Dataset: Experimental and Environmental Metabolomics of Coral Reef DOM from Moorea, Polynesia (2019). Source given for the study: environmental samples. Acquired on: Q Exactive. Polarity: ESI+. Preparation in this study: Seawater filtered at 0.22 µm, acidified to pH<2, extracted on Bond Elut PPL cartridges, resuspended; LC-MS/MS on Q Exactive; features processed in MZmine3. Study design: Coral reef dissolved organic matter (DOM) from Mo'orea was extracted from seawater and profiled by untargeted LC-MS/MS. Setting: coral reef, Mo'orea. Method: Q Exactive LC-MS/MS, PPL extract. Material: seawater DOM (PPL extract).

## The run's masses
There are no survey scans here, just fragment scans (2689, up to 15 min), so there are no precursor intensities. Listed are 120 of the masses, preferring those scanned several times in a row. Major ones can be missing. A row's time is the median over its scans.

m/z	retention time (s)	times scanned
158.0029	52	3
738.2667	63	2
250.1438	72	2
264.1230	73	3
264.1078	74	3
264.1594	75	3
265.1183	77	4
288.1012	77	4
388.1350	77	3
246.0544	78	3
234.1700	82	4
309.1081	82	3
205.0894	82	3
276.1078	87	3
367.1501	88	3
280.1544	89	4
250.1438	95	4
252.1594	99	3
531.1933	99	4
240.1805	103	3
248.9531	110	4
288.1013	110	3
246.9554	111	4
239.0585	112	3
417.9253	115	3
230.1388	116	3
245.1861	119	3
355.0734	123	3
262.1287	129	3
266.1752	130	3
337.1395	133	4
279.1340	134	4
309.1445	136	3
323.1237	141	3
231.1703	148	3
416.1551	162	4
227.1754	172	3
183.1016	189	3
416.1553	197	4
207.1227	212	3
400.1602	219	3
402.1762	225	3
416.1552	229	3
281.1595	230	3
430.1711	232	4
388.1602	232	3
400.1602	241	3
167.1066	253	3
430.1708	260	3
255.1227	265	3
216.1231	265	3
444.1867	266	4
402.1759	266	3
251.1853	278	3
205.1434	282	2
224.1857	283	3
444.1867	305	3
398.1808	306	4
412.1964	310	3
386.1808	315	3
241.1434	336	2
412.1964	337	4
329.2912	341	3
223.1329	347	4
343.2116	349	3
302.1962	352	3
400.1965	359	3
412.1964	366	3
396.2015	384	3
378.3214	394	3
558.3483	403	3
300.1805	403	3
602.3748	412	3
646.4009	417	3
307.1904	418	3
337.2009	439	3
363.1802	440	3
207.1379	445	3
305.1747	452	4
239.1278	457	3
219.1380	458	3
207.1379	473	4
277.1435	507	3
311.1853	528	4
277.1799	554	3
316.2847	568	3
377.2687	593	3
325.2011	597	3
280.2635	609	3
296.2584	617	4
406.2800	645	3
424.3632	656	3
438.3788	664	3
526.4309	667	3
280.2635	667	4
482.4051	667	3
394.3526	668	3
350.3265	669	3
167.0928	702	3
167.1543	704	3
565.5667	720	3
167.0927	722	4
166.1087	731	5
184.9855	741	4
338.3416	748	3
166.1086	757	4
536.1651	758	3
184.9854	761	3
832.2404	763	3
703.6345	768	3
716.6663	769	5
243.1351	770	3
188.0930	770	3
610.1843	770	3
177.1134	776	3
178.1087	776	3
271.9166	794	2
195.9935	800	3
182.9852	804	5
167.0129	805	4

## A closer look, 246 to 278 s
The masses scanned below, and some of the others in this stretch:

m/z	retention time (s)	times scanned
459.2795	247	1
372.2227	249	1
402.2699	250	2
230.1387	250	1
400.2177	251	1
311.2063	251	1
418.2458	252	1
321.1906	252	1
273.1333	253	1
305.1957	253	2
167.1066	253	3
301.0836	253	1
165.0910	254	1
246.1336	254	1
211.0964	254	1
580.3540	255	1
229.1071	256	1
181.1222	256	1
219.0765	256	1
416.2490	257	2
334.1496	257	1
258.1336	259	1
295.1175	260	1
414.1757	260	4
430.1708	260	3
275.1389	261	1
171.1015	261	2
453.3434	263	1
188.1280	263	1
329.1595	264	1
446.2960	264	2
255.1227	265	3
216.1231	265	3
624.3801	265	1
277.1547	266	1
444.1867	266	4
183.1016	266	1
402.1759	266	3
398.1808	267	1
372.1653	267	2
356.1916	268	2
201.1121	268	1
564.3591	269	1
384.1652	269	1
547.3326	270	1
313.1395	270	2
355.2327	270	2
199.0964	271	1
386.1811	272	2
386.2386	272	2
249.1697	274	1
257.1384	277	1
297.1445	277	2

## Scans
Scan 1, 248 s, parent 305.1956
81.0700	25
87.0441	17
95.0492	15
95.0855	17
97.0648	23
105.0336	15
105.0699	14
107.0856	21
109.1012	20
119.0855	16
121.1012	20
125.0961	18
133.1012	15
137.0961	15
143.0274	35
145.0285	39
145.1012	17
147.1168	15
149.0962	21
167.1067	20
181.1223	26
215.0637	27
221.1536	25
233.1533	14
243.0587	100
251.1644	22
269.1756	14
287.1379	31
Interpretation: Tentative composition C15H29O6+. Another ion of the same compound would help confirm this.
Annotated peaks: 269.1756 C15H25O4+ loss of 2 H2O | 251.1644 C15H23O3+ loss of 3 H2O | 233.1533 C15H21O2+ | 221.1536 C14H21O2+ | 167.1067 C10H15O2+ | 149.0962 C10H13O+ | 147.1168 C11H15+ | 145.1012 C11H13+ | 137.0961 C9H13O+ | 133.1012 C10H13+ | 125.0961 C8H13O+ | 119.0855 C9H11+ | 109.1012 C8H13+ | 107.0856 C8H11+ | 105.0699 C8H9+ | 105.0336 C7H5O+ | 97.0648 C6H9O+ | 95.0855 C7H11+ | 95.0492 C6H7O+ | 87.0441 C4H7O2+ | 81.0700 C6H9+

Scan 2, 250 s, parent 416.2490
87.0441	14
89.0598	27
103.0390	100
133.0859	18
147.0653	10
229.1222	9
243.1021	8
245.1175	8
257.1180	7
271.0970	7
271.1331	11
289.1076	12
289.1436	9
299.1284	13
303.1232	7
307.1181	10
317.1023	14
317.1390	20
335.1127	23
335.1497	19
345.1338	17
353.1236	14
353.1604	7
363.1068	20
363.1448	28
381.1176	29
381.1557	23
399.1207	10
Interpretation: Tentatively COC(=O)COCCOCCOCCOCCOCCOCCOCCO or a related isomer (C17H34O10, [M+NH4]+). Some main peaks are unassigned, so the spectrum may be mixed.

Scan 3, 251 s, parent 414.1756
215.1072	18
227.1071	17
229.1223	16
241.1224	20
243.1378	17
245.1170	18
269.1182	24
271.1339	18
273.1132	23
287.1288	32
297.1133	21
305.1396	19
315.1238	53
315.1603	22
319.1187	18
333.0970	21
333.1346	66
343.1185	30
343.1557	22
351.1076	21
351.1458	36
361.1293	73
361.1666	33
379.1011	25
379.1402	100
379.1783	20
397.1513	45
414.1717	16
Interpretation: Likely formula C19H24O9 ([M+NH4]+, ion C19H28NO9+).
Annotated peaks: 414.1717 C19H28NO9+ precursor | 361.1293 C19H21O7+ loss of 2 H2O + NH3 | 351.1076 C17H19O8+ | 343.1185 C19H19O6+ | 333.0970 C17H17O7+ | 319.1187 C17H19O6+ | 315.1238 C18H19O5+ | 287.1288 C17H19O4+ | 273.1132 C16H17O4+ | 271.1339 C17H19O3+ | 269.1182 C17H17O3+ | 245.1170 C15H17O3+ | 243.1378 C16H19O2+ | 241.1224 C16H17O2+ | 229.1223 C15H17O2+ | 227.1071 C15H15O2+ | 215.1072 C14H15O2+

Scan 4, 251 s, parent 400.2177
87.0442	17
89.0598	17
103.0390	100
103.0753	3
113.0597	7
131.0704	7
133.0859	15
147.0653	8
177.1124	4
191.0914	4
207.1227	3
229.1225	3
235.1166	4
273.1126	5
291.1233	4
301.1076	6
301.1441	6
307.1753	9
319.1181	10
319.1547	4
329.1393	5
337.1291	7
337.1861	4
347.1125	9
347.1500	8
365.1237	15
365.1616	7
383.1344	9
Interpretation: Likely formula C16H30O10 ([M+NH4]+, ion C16H34NO10+).
Annotated peaks: 307.1753 C14H27O7+ loss of C2H7NO3 | 177.1124 C8H17O4+ | 147.0653 C6H11O4+ | 133.0859 C6H13O3+ | 131.0704 C6H11O3+ | 113.0597 C6H9O2+ | 103.0390 C4H7O3+ | 89.0598 C4H9O2+ | 87.0442 C4H7O2+

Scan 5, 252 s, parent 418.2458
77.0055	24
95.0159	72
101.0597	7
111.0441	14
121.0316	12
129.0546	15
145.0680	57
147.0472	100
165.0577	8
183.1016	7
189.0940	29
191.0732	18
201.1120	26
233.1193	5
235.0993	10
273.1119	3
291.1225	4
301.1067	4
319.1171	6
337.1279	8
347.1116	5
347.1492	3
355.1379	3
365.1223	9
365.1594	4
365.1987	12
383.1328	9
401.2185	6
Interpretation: Tentative composition C17H38NO10+. The selected precursor is its M+2 isotope peak.

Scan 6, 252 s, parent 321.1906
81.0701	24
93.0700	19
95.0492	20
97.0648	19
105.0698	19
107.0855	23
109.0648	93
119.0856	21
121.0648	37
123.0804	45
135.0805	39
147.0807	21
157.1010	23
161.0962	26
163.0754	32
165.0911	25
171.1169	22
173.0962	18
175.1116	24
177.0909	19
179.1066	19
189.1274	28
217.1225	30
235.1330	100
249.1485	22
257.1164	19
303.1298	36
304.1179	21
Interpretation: Tentative formulas, best first: C15H29O7+, score 0.78. Top candidate: [M+H]+ of C15H28O7. Assuming C15H29O7+: assigned ions: 249.1485 C15H21O3+, 235.1330 C14H19O3+, 217.1225 C14H17O2+, 189.1274 C13H17O+, 175.1116 C12H15O+, 173.0962 C12H13O+, 171.1169 C13H15+, 165.0911 C10H13O2+, 163.0754 C10H11O2+, 161.0962 C11H13O+, 157.1010 C12H13+, 147.0807 C10H11O+, 135.0805 C9H11O+, 123.0804 C8H11O+, 121.0648 C8H9O+, 119.0856 C9H11+, 109.0648 C7H9O+, 107.0855 C8H11+, 105.0698 C8H9+, 97.0648 C6H9O+, 95.0492 C6H7O+, 93.0700 C7H9+, 81.0701 C6H9+.

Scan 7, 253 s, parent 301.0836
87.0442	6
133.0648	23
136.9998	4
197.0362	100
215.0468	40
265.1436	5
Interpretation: Tentative formulas, best first: C13H18O6P+, score 0.73; C18H14NaO3+, score 0.09. Top candidate: [M+H]+ of C13H17O6P. Assuming C13H18O6P+: assigned ions: 215.0468 C9H12O4P+, 197.0362 C9H10O3P+, 133.0648 C9H9O+, 87.0442 C4H7O2+.

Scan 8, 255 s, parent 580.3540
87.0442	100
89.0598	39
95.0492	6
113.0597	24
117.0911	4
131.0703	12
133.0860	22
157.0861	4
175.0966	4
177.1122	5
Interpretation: Tentative composition C24H54NO14+.
Possible structures for C24H50O14 [M+NH4]+ (probability): OCCOCCOCCOCCOCCOCCOCCOCCOCCOCCOCCOCCOO (0.20) | OCCOCCOCCOCCOCCOCCOOCCOCCOCCOCCOCCOCCO (0.04) | none of these (0.76)
Annotated peaks: 177.1122 C8H17O4+ | 157.0861 C8H13O3+ | 133.0860 C6H13O3+ | 131.0703 C6H11O3+ | 117.0911 C6H13O2+ | 113.0597 C6H9O2+ | 95.0492 C6H7O+ | 89.0598 C4H9O2+ | 87.0442 C4H7O2+

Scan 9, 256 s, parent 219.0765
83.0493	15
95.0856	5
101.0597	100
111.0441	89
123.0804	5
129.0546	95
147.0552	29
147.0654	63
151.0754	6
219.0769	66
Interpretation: Tentative composition C11H11N2O3+.

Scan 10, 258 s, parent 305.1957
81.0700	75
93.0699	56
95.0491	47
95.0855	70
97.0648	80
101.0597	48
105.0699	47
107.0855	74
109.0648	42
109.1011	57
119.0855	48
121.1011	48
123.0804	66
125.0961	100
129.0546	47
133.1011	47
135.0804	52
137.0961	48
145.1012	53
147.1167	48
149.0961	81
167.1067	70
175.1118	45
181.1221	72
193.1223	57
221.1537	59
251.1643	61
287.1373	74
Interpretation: Tentative composition C15H29O6+.
Annotated peaks: 251.1643 C15H23O3+ loss of 3 H2O | 221.1537 C14H21O2+ | 193.1223 C12H17O2+ | 175.1118 C12H15O+ | 167.1067 C10H15O2+ | 149.0961 C10H13O+ | 147.1167 C11H15+ | 145.1012 C11H13+ | 137.0961 C9H13O+ | 135.0804 C9H11O+ | 133.1011 C10H13+ | 129.0546 C6H9O3+ | 125.0961 C8H13O+ | 123.0804 C8H11O+ | 119.0855 C9H11+ | 109.1011 C8H13+ | 109.0648 C7H9O+ | 107.0855 C8H11+ | 105.0699 C8H9+ | 101.0597 C5H9O2+ | 97.0648 C6H9O+ | 95.0855 C7H11+ | 95.0491 C6H7O+ | 93.0699 C7H9+ | 81.0700 C6H9+

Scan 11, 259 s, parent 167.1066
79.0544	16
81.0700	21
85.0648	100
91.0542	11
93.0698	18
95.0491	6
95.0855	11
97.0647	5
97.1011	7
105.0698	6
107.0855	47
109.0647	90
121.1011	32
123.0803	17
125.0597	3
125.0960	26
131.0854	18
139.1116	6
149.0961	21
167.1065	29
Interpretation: Ion formula C10H15O2+; adduct and structure open.
Annotated peaks: 167.1065 C10H15O2+ precursor | 149.0961 C10H13O+ loss of H2O | 139.1116 C9H15O+ loss of CO | 131.0854 C10H11+ loss of 2 H2O | 125.0960 C8H13O+ loss of C2H2O | 123.0803 C8H11O+ loss of C2H4O | 109.0647 C7H9O+ loss of C3H6O | 107.0855 C8H11+ loss of C2H4O2 | 105.0698 C8H9+ loss of C2H6O2 | 97.1011 C7H13+ loss of C3H2O2 | 97.0647 C6H9O+ loss of C4H6O | 95.0855 C7H11+ loss of C3H4O2 | 95.0491 C6H7O+ loss of C4H8O | 93.0698 C7H9+ loss of C3H6O2 | 91.0542 C7H7+ loss of C3H8O2 | 85.0648 C5H9O+ loss of C5H6O | 81.0700 C6H9+ loss of C4H6O2 | 79.0544 C6H7+ loss of C4H8O2

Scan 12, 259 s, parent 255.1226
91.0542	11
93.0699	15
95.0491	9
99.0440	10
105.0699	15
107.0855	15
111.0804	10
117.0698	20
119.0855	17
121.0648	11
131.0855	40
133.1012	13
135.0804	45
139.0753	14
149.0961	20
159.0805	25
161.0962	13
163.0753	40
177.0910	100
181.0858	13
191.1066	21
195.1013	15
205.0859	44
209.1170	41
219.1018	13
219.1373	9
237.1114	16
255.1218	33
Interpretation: Likely formula C13H18O5 ([M+H]+, ion C13H19O5+).
Annotated peaks: 255.1218 C13H19O5+ precursor | 237.1114 C13H17O4+ loss of H2O | 219.1018 C13H15O3+ loss of 2 H2O | 209.1170 C12H17O3+ loss of CH2O2 | 205.0859 C12H13O3+ | 195.1013 C11H15O3+ loss of C2H4O2 | 191.1066 C12H15O2+ loss of CH2O2 + H2O | 181.0858 C10H13O3+ loss of C3H6O2 | 177.0910 C11H13O2+ loss of C2H6O3 | 163.0753 C10H11O2+ loss of C3H8O3 | 161.0962 C11H13O+ loss of C2H6O4 | 159.0805 C11H11O+ | 149.0961 C10H13O+ | 139.0753 C8H11O2+ | 135.0804 C9H11O+ | 133.1012 C10H13+ | 131.0855 C10H11+ | 121.0648 C8H9O+ | 119.0855 C9H11+ | 117.0698 C9H9+ | 111.0804 C7H11O+ | 107.0855 C8H11+ | 105.0699 C8H9+ | 99.0440 C5H7O2+ | 95.0491 C6H7O+ | 93.0699 C7H9+ | 91.0542 C7H7+

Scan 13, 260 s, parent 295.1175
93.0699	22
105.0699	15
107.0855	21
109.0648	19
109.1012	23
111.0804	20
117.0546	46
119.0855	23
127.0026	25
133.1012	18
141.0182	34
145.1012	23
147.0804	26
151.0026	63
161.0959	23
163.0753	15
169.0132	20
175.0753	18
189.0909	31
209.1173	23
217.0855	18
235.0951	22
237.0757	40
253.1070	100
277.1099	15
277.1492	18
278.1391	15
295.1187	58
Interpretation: Likely formula C15H18O6 ([M+H]+, ion C15H19O6+).
Annotated peaks: 295.1187 C15H19O6+ precursor | 253.1070 C13H17O5+ loss of C2H2O | 237.0757 C12H13O5+ loss of C3H6O | 217.0855 C13H13O3+ loss of C2H6O3 | 209.1173 C12H17O3+ loss of C3H2O3 | 189.0909 C12H13O2+ | 175.0753 C11H11O2+ | 169.0132 C7H5O5+ | 163.0753 C10H11O2+ | 161.0959 C11H13O+ | 147.0804 C10H11O+ | 145.1012 C11H13+ | 141.0182 C6H5O4+ | 133.1012 C10H13+ | 127.0026 C5H3O4+ | 119.0855 C9H11+ | 117.0546 C5H9O3+ | 111.0804 C7H11O+ | 109.1012 C8H13+ | 109.0648 C7H9O+ | 107.0855 C8H11+ | 105.0699 C8H9+ | 93.0699 C7H9+

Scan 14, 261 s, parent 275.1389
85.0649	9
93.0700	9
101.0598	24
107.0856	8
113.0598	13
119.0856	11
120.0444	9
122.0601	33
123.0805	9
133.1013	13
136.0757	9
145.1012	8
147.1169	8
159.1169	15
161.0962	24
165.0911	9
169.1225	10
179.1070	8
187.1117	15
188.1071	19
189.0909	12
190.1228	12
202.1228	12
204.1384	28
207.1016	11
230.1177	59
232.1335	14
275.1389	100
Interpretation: Ion formula C15H19N2O3+; adduct and structure open.
Annotated peaks: 275.1389 C15H19N2O3+ precursor | 232.1335 C14H18NO2+ loss of HNCO | 230.1177 C14H16NO2+ loss of CH3NO | 207.1016 C12H15O3+ loss of C3H4N2 | 204.1384 C13H18NO+ loss of C2HNO2 | 202.1228 C13H16NO+ loss of C2H3NO2 | 190.1228 C12H16NO+ loss of C3H3NO2 | 189.0909 C12H13O2+ loss of C3H6N2O | 188.1071 C12H14NO+ loss of C3H5NO2 | 187.1117 C13H15O+ loss of C2H4N2O2 | 179.1070 C11H15O2+ loss of C4H4N2O | 165.0911 C10H13O2+ | 161.0962 C11H13O+ | 159.1169 C12H15+ | 147.1169 C11H15+ | 145.1012 C11H13+ | 136.0757 C8H10NO+ | 133.1013 C10H13+ | 123.0805 C8H11O+ | 122.0601 C7H8NO+ | 120.0444 C7H6NO+ | 119.0856 C9H11+ | 113.0598 C6H9O2+ | 107.0856 C8H11+ | 101.0598 C5H9O2+ | 93.0700 C7H9+ | 85.0649 C5H9O+

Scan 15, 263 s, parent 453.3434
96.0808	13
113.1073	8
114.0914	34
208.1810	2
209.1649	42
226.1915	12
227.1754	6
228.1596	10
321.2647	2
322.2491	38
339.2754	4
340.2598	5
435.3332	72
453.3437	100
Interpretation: Ion formula C24H45N4O4+; adduct and structure open. Class: Lactams.
Annotated peaks: 453.3437 C24H45N4O4+ precursor | 435.3332 C24H43N4O3+ loss of H2O | 340.2598 C18H34N3O3+ | 339.2754 C18H35N4O2+ | 322.2491 C18H32N3O2+ | 228.1596 C12H22NO3+ | 227.1754 C12H23N2O2+ | 226.1915 C12H24N3O+ | 209.1649 C12H21N2O+ | 114.0914 C6H12NO+ | 113.1073 C6H13N2+ | 96.0808 C6H10N+

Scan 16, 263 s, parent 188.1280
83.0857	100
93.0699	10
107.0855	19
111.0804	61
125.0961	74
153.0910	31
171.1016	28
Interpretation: Ion formula C9H18NO3+; adduct and structure open.
Annotated peaks: 171.1016 C9H15O3+ loss of NH3 | 153.0910 C9H13O2+ loss of H2O + NH3 | 125.0961 C8H13O+ loss of CH5NO2 | 111.0804 C7H11O+ loss of C2H7NO2 | 107.0855 C8H11+ | 93.0699 C7H9+ | 83.0857 C6H11+

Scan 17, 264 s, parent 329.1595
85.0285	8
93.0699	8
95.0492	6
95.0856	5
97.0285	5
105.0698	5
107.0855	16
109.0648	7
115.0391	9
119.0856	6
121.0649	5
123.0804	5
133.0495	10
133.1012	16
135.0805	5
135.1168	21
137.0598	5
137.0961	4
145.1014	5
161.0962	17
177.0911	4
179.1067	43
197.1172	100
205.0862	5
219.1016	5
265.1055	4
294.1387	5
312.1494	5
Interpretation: Likely formula C16H24O7 ([M+H]+, ion C16H25O7+).
Possible structures for C16H24O7 [M+H]+ (probability): CC1(C)CC(OC2OCC(O)C(O)C2O)CC2(C)OC(=O)C=C12 (in silico) (0.12) | none of these (0.88)
Annotated peaks: 219.1016 C13H15O3+ | 197.1172 C11H17O3+ | 179.1067 C11H15O2+ | 177.0911 C11H13O2+ | 161.0962 C11H13O+ | 145.1014 C11H13+ | 137.0961 C9H13O+ | 137.0598 C8H9O2+ | 135.1168 C10H15+ | 135.0805 C9H11O+ | 133.1012 C10H13+ | 133.0495 C5H9O4+ | 123.0804 C8H11O+ | 121.0649 C8H9O+ | 119.0856 C9H11+ | 115.0391 C5H7O3+ | 109.0648 C7H9O+ | 107.0855 C8H11+ | 105.0698 C8H9+ | 97.0285 C5H5O2+ | 95.0856 C7H11+ | 95.0492 C6H7O+ | 93.0699 C7H9+ | 85.0285 C4H5O2+

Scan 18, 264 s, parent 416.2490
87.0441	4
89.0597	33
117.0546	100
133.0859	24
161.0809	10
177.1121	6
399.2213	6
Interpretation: Tentatively COC(=O)COCCOCCOCCOCCOCCOCCOCCO or a related isomer (C17H34O10, [M+NH4]+).
Possible structures for C17H34O10 [M+NH4]+ (probability): COC(=O)COCCOCCOCCOCCOCCOCCOCCO (0.38) | none of these (0.62)
Annotated peaks: 177.1121 C8H17O4+ | 161.0809 C7H13O4+ | 133.0859 C6H13O3+ | 117.0546 C5H9O3+ | 89.0597 C4H9O2+

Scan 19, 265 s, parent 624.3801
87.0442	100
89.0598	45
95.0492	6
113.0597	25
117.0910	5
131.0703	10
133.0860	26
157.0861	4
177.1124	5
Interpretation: Tentative composition C26H58NO15+. Another ion of the same compound would help confirm this.
Annotated peaks: 177.1124 C8H17O4+ | 157.0861 C8H13O3+ | 133.0860 C6H13O3+ | 131.0703 C6H11O3+ | 117.0910 C6H13O2+ | 113.0597 C6H9O2+ | 95.0492 C6H7O+ | 89.0598 C4H9O2+ | 87.0442 C4H7O2+

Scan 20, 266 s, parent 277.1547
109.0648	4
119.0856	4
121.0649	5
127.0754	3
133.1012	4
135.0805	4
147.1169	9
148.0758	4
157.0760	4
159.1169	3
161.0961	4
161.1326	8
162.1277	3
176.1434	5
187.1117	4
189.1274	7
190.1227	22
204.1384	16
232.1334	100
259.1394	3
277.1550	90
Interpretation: Likely formula C15H20N2O3 ([M+H]+, ion C15H21N2O3+).
Annotated peaks: 277.1550 C15H21N2O3+ precursor | 232.1334 C14H18NO2+ loss of CH3NO | 204.1384 C13H18NO+ loss of C2H3NO2 | 190.1227 C12H16NO+ loss of C3H5NO2 | 189.1274 C13H17O+ loss of C2H4N2O2 | 176.1434 C12H18N+ | 161.1326 C12H17+ | 161.0961 C11H13O+ | 157.0760 C10H9N2+ | 147.1169 C11H15+ | 121.0649 C8H9O+ | 109.0648 C7H9O+

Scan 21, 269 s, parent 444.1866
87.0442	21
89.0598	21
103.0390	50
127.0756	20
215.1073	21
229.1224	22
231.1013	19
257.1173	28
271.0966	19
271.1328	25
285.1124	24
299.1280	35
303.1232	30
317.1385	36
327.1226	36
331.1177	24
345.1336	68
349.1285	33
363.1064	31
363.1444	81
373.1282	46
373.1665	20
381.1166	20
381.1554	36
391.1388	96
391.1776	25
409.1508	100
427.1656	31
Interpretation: Likely formula C20H26O10 ([M+NH4]+, ion C20H30NO10+).
Annotated peaks: 391.1388 C20H23O8+ loss of 2 H2O + NH3 | 381.1554 C19H25O8+ loss of CH5NO2 | 373.1282 C20H21O7+ | 363.1444 C19H23O7+ | 349.1285 C18H21O7+ | 345.1336 C19H21O6+ | 331.1177 C18H19O6+ | 327.1226 C19H19O5+ | 317.1385 C18H21O5+ | 303.1232 C17H19O5+ | 299.1280 C18H19O4+ | 285.1124 C17H17O4+ | 271.1328 C17H19O3+ | 231.1013 C14H15O3+ | 229.1224 C15H17O2+ | 215.1073 C14H15O2+ | 127.0756 C7H11O2+ | 103.0390 C4H7O3+ | 89.0598 C4H9O2+ | 87.0442 C4H7O2+

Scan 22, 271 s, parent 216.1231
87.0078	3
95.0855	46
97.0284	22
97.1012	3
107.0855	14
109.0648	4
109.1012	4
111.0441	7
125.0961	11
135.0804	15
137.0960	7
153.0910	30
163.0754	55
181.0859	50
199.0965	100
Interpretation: Ion formula C10H18NO4+; adduct and structure open.
Annotated peaks: 199.0965 C10H15O4+ loss of NH3 | 181.0859 C10H13O3+ loss of H2O + NH3 | 163.0754 C10H11O2+ loss of 2 H2O + NH3 | 153.0910 C9H13O2+ loss of CH5NO2 | 137.0960 C9H13O+ loss of CH5NO3 | 135.0804 C9H11O+ | 125.0961 C8H13O+ loss of C2H5NO3 | 111.0441 C6H7O2+ | 107.0855 C8H11+ | 97.0284 C5H5O2+ | 95.0855 C7H11+

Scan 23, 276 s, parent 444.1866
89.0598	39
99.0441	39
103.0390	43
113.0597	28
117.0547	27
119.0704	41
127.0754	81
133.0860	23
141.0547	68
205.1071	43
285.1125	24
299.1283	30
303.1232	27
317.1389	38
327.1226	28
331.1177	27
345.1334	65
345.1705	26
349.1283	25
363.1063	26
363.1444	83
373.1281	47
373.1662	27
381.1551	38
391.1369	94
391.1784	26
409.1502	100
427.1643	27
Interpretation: Likely formula C20H26O10 ([M+NH4]+, ion C20H30NO10+).
Annotated peaks: 409.1502 C20H25O9+ loss of H2O + NH3 | 381.1551 C19H25O8+ loss of CH5NO2 | 373.1281 C20H21O7+ | 363.1444 C19H23O7+ | 349.1283 C18H21O7+ | 345.1334 C19H21O6+ | 331.1177 C18H19O6+ | 327.1226 C19H19O5+ | 317.1389 C18H21O5+ | 303.1232 C17H19O5+ | 299.1283 C18H19O4+ | 285.1125 C17H17O4+ | 205.1071 C9H17O5+ | 141.0547 C7H9O3+ | 133.0860 C6H13O3+ | 127.0754 C7H11O2+ | 119.0704 C5H11O3+ | 117.0547 C5H9O3+ | 113.0597 C6H9O2+ | 103.0390 C4H7O3+ | 99.0441 C5H7O2+ | 89.0598 C4H9O2+

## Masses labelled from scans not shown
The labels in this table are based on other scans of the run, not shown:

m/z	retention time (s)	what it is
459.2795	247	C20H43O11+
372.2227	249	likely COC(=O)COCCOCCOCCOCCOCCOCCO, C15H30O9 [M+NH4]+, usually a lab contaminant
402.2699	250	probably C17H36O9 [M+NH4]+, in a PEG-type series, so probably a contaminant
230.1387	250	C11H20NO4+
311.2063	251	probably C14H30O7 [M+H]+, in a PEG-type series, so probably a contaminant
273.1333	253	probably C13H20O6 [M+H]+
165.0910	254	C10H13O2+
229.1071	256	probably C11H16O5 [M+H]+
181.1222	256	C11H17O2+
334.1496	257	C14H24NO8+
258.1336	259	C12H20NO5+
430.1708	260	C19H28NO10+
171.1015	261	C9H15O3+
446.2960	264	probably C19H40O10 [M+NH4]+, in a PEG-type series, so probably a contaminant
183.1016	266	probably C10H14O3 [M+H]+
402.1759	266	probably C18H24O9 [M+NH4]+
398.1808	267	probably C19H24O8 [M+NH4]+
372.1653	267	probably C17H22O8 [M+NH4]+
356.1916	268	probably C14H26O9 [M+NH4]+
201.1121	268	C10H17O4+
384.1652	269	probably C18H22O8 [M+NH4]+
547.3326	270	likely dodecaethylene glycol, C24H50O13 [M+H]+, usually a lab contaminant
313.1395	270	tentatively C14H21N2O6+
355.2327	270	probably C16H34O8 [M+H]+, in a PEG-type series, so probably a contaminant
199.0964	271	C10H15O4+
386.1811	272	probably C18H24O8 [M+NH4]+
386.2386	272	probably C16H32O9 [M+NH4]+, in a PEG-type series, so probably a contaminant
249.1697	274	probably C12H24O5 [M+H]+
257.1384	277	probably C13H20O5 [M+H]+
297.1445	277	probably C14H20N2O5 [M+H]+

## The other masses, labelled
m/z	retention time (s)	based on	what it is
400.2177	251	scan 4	probably C16H30O10 [M+NH4]+
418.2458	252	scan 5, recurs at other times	perhaps an isotope peak of C17H38NO10+ (perhaps background, or a peak's tail)
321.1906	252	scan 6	unassigned
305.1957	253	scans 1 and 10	tentatively C15H29O6+
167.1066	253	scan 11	C10H15O2+
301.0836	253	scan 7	unassigned
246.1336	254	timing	probably [M+NH4]+ of the molecule that gives 229.1071 (C11H16O5)
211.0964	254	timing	probably [M+H-H2O]+ of the molecule that gives 229.1071 (C11H16O5)
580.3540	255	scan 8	tentatively C24H54NO14+, in a PEG-type series, so probably a contaminant
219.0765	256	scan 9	tentatively C11H11N2O3+
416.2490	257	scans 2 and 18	tentatively COC(=O)COCCOCCOCCOCCOCCOCCOCCO or an isomer, C17H34O10 [M+NH4]+ (the spectrum may be mixed), usually a lab contaminant
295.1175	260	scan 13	probably C15H18O6 [M+H]+
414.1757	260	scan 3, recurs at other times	probably C19H24O9 [M+NH4]+ (perhaps background, or a peak's tail)
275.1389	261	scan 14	C15H19N2O3+
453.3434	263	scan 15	C24H45N4O4+
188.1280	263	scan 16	C9H18NO3+
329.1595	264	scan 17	probably C16H24O7 [M+H]+
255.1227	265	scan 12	probably C13H18O5 [M+H]+
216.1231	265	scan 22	C10H18NO4+
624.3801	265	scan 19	tentatively C26H58NO15+, in a PEG-type series, so probably a contaminant
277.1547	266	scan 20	probably C15H20N2O3 [M+H]+
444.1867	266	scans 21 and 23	probably C20H26O10 [M+NH4]+
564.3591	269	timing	probably [M+NH4]+ of the molecule that gives 547.3326 (likely dodecaethylene glycol), usually a lab contaminant

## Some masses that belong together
- At 256 s, 3 masses probably come from one molecule, C11H16O5: 229.1071 [M+H]+, 246.1336 [M+NH4]+ and 211.0964 [M+H-H2O]+.
- At 270 s, 2 masses probably come from one molecule, likely dodecaethylene glycol (C24H50O13), usually a lab contaminant: 547.3326 [M+H]+ and 564.3591 [M+NH4]+.